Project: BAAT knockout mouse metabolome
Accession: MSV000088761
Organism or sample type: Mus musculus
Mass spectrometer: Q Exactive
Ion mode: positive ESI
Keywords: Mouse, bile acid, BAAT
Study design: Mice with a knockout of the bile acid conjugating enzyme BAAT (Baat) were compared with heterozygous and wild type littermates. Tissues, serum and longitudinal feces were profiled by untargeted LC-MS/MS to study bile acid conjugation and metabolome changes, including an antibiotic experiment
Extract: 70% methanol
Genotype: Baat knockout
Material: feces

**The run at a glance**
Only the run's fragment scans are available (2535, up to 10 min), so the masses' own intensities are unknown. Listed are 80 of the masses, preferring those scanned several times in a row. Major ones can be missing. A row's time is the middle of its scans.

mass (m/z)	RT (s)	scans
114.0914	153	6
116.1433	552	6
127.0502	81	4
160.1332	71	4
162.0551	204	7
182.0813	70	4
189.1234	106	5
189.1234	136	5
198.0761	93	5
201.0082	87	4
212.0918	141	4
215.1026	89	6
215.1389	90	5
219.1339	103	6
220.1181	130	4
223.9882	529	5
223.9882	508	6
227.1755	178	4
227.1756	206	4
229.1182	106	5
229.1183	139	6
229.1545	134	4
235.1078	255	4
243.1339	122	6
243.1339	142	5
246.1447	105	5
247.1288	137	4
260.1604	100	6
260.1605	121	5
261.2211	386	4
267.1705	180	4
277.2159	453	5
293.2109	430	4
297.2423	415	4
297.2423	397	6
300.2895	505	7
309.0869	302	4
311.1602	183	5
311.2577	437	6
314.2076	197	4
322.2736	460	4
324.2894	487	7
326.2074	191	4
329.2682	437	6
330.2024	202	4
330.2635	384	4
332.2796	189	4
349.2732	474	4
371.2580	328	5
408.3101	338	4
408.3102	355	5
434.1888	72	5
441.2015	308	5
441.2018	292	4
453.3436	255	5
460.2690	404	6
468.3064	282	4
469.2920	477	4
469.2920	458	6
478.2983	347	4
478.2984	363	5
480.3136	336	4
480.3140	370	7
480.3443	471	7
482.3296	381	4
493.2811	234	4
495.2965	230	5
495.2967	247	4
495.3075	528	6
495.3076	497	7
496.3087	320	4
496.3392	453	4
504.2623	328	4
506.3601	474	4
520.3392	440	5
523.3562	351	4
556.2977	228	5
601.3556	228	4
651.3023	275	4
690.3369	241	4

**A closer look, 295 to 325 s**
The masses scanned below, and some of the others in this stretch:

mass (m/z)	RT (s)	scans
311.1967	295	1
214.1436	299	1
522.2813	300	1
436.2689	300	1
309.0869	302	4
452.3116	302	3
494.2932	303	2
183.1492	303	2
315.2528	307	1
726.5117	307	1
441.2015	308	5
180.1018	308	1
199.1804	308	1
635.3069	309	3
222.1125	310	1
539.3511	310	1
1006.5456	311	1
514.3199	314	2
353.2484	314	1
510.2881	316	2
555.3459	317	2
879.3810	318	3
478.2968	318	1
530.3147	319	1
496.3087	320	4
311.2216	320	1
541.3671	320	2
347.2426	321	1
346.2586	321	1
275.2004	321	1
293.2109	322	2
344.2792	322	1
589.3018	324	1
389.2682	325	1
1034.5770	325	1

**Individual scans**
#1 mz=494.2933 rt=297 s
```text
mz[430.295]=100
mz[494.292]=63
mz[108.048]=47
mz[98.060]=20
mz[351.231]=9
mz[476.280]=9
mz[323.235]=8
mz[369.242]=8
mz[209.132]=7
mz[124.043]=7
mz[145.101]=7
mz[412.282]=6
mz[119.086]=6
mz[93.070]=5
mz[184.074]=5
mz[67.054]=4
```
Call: Fragment formulas: 430.295 C26H40NO4+, 351.231 C24H31O2+, 108.048 C3H10NOS+, 98.060 C5H8NO+. Likely formula C27H43NO5S ([M+H]+, ion C27H44NO5S+).
Candidates for C27H43NO5S [M+H]+, with the chance of each: 19% CC(CCC(=O)NCCS(C)=O)C1CCC2C3C(=O)CC4CC(O)CCC4(C)C3CC(=O)C12C (in silico) | 81% other

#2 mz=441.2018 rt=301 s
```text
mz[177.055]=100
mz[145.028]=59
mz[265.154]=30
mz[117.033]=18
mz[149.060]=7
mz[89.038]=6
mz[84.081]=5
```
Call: Assigned product ions: 265.154 C14H21N2O3+, 177.055 C10H9O3+, 149.060 C9H9O2+, 145.028 C9H5O2+, 117.033 C8H5O+. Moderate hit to Diferuloyl putrescine, COc1cc(C=CC(=O)NCCCCNC(=O)C=Cc2ccc(O)c(OC)c2)ccc1O; C24H28N2O6 as [M+H]+. The formula is firmer than the structure.

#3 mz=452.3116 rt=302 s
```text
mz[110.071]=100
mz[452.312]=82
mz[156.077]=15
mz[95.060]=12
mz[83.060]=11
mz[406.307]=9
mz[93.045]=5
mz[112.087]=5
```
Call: Likely formula C24H41N3O5 ([M+H]+, ion C24H42N3O5+). Likely class: Carboxylic acids and derivatives.
Candidates for C24H41N3O5 [M+H]+, with the chance of each: 9% O=C(O)CCCCCCCCCCCCCCCCC(=O)NC(Cc1cnc[nH]1)C(=O)O (in silico) | 5% O=C(CCCCCCCC1OC1CCCCCCCCO)NC(Cc1cnc[nH]1)C(=O)O (in silico) | 86% other

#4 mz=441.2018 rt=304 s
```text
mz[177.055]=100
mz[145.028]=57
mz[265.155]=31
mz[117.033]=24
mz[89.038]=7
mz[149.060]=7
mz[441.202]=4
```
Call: [M+H]+ of C24H28N2O6. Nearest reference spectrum Diferuloyl putrescine, COc1cc(C=CC(=O)NCCCCNC(=O)C=Cc2ccc(O)c(OC)c2)ccc1O; the fit is partial, so an isomer is as likely. (Phenols)

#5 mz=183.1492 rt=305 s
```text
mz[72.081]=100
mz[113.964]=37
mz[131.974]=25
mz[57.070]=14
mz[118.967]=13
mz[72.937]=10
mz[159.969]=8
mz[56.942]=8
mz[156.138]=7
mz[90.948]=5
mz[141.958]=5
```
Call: Assigned ions: 156.138 C9H18NO+, 72.081 C4H10N+, 57.070 C4H9+. The ion is C10H19N2O+. May be an in-source fragment.

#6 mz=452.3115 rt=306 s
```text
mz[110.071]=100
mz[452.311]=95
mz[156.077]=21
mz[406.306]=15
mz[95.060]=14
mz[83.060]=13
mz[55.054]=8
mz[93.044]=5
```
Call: Assigned product ions: 406.306 C23H40N3O3+, 156.077 C6H10N3O2+, 110.071 C5H8N3+, 95.060 C5H7N2+. Likely formula C24H41N3O5 ([M+H]+, ion C24H42N3O5+). Likely class: Carboxylic acids and derivatives.
Candidates for C24H41N3O5 [M+H]+, with the chance of each: 9% O=C(O)CCCCCCCCCCCCCCCCC(=O)NC(Cc1cnc[nH]1)C(=O)O (in silico) | 5% O=C(CCCCCCCC1OC1CCCCCCCCO)NC(Cc1cnc[nH]1)C(=O)O (in silico) | 86% other

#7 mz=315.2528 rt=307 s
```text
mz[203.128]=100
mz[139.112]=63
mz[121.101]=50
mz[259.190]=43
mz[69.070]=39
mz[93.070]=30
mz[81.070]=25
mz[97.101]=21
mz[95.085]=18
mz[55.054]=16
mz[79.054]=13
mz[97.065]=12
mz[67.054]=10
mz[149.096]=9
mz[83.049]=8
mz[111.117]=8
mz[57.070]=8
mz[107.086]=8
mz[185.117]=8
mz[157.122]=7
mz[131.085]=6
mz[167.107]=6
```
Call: Putatively Dibutyl sebacate (C18H34O4, [M+H]+): CCCCOC(=O)CCCCCCCCC(=O)OCCCC Stereochemistry is not determined.

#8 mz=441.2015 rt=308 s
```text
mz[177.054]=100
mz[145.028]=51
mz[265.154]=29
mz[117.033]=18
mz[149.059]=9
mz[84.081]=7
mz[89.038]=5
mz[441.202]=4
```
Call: [M+H]+ of C24H28N2O6. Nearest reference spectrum Diferuloyl putrescine, COc1cc(C=CC(=O)NCCCCNC(=O)C=Cc2ccc(O)c(OC)c2)ccc1O; the fit is partial, so an isomer is as likely. Class: Benzenoids > Phenols.

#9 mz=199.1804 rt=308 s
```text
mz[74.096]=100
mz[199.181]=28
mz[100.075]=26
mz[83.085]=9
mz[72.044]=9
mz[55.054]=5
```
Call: Likely formula C11H22N2O ([M+H]+, ion C11H23N2O+). Likely class: Organic carbonic acids and derivatives.
Candidates for C11H22N2O [M+H]+, with the chance of each: 20% 3-cyclohexyl-1,1-diethylurea, CCN(CC)C(=O)NC1CCCCC1 | 80% other

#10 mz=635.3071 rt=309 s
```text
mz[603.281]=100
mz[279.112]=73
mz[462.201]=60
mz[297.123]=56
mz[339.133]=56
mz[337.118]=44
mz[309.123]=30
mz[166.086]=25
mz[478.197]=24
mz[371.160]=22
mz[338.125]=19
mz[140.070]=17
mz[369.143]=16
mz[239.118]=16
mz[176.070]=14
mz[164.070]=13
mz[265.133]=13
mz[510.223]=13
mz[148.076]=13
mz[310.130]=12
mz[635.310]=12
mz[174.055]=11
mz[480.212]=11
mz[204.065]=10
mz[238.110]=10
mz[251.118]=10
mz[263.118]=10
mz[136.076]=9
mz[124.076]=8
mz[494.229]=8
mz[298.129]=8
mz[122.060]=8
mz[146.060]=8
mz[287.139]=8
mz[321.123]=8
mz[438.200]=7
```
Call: Likely formula C34H42N4O8 ([M+H]+, ion C34H43N4O8+). Likely class: Tetrapyrroles and derivatives.
Candidates for C34H42N4O8 [M+H]+, with the chance of each: 7% CCC1=C(C)C(=O)NC1Cc1[nH]c2c(c1C)C(=O)C(C(=O)OC)C2c1[nH]c(CC2NC(=O)C(CCO)=C2C)c(C)c1CCC(=O)O (in silico) | 3% C=CC1=C(C)C(Cc2[nH]c(C3c4[nH]c(CC5NC(=O)C(C)C5CCO)c(C)c4C(=O)C3C(=O)OC)c(CCC(=O)O)c2C)NC1=O (in silico) | 90% other

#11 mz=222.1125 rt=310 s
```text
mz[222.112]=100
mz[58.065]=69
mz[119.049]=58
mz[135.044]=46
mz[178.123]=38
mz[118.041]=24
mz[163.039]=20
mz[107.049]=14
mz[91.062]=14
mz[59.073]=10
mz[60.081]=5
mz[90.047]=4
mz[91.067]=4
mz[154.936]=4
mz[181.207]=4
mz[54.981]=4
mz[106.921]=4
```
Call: The ion is C12H16NO3+.

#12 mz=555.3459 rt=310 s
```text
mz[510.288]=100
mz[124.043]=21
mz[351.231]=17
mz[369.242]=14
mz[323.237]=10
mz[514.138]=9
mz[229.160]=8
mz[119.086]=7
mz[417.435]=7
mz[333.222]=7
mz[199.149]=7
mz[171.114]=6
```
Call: The ion is C29H51N2O6S+. Another ion of the same compound would help confirm this.

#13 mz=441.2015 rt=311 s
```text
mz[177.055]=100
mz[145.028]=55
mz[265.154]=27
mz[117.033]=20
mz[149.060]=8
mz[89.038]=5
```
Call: Tentative: Diferuloyl putrescine (C24H28N2O6, [M+H]+), COc1cc(C=CC(=O)NCCCCNC(=O)C=Cc2ccc(O)c(OC)c2)ccc1O, or a close isomer. Class: Benzenoids > Phenols.

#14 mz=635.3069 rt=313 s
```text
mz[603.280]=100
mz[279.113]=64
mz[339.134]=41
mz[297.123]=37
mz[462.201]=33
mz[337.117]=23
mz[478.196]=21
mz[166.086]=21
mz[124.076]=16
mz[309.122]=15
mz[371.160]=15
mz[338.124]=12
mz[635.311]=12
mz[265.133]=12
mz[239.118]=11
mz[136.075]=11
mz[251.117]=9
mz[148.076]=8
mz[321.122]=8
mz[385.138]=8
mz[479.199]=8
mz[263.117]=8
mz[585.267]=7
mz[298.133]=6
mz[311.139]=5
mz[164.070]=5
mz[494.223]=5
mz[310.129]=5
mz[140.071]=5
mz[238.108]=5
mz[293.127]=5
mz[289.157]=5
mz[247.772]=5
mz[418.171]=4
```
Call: Likely formula C34H42N4O8 ([M+H]+, ion C34H43N4O8+).
Candidates for C34H42N4O8 [M+H]+, with the chance of each: 7% CCC1=C(C)C(=O)NC1Cc1[nH]c2c(c1C)C(=O)C(C(=O)OC)C2c1[nH]c(CC2NC(=O)C(CCO)=C2C)c(C)c1CCC(=O)O (in silico) | 3% C=CC1=C(C)C(Cc2[nH]c(C3c4[nH]c(CC5NC(=O)C(C)C5CCO)c(C)c4C(=O)C3C(=O)OC)c(CCC(=O)O)c2C)NC1=O (in silico) | 90% other

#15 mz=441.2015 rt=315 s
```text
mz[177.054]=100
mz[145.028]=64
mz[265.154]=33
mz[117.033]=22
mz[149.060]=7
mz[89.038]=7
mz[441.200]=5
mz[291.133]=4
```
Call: Assigned ions: 265.154 C14H21N2O3+, 177.054 C10H9O3+, 149.060 C9H9O2+, 145.028 C9H5O2+, 117.033 C8H5O+. C24H28N2O6, [M+H]+: Diferuloyl putrescine or an isomer (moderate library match). COc1cc(C=CC(=O)NCCCCNC(=O)C=Cc2ccc(O)c(OC)c2)ccc1O

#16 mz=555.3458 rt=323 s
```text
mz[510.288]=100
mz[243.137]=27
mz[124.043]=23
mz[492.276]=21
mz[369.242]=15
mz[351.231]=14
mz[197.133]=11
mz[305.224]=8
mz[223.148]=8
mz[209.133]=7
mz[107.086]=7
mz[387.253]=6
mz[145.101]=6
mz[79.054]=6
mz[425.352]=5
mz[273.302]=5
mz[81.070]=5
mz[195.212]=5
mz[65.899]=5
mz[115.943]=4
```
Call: Ion formula probably C29H51N2O6S+. Another ion of the same compound would help confirm this.

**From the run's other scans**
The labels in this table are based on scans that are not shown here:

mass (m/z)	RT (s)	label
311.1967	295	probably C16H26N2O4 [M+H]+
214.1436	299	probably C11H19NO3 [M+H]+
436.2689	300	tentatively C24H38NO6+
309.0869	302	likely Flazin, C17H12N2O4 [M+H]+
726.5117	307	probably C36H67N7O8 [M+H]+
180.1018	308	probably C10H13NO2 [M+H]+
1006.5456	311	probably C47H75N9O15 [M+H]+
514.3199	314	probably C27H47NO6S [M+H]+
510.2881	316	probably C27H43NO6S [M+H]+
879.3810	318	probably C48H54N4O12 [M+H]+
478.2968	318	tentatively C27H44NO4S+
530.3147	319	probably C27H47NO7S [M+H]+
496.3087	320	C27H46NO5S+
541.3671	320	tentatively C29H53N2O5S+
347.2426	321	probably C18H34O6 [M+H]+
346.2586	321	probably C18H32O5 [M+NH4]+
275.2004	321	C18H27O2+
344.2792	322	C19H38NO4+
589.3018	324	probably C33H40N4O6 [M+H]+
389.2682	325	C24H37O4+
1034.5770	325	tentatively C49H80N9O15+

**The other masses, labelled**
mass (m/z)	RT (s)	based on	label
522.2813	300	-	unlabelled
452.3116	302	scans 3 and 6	probably C24H41N3O5 [M+H]+
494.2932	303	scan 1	probably C27H43NO5S [M+H]+
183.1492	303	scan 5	C10H19N2O+
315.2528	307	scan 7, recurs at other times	putatively Dibutyl sebacate, C18H34O4 [M+H]+, usually a lab contaminant (perhaps background, or a peak's tail)
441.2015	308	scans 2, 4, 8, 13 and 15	tentatively Diferuloyl putrescine or an isomer, C24H28N2O6 [M+H]+
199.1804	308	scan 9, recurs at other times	probably C11H22N2O [M+H]+ (perhaps background, or a peak's tail)
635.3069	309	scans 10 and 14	probably C34H42N4O8 [M+H]+
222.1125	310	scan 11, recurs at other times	C12H16NO3+ (perhaps background, or a peak's tail)
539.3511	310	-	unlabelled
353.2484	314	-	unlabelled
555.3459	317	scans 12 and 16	probably C29H51N2O6S+
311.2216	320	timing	probably [M+H-H2O]+ of the molecule that gives 346.2586 (C18H32O5)
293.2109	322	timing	probably [M+H-2H2O]+ of the molecule that gives 346.2586 (C18H32O5)

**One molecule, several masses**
- At 321 s, 3 masses probably come from one molecule, C18H32O5: 346.2586 [M+NH4]+, 311.2216 [M+H-H2O]+ and 293.2109 [M+H-2H2O]+.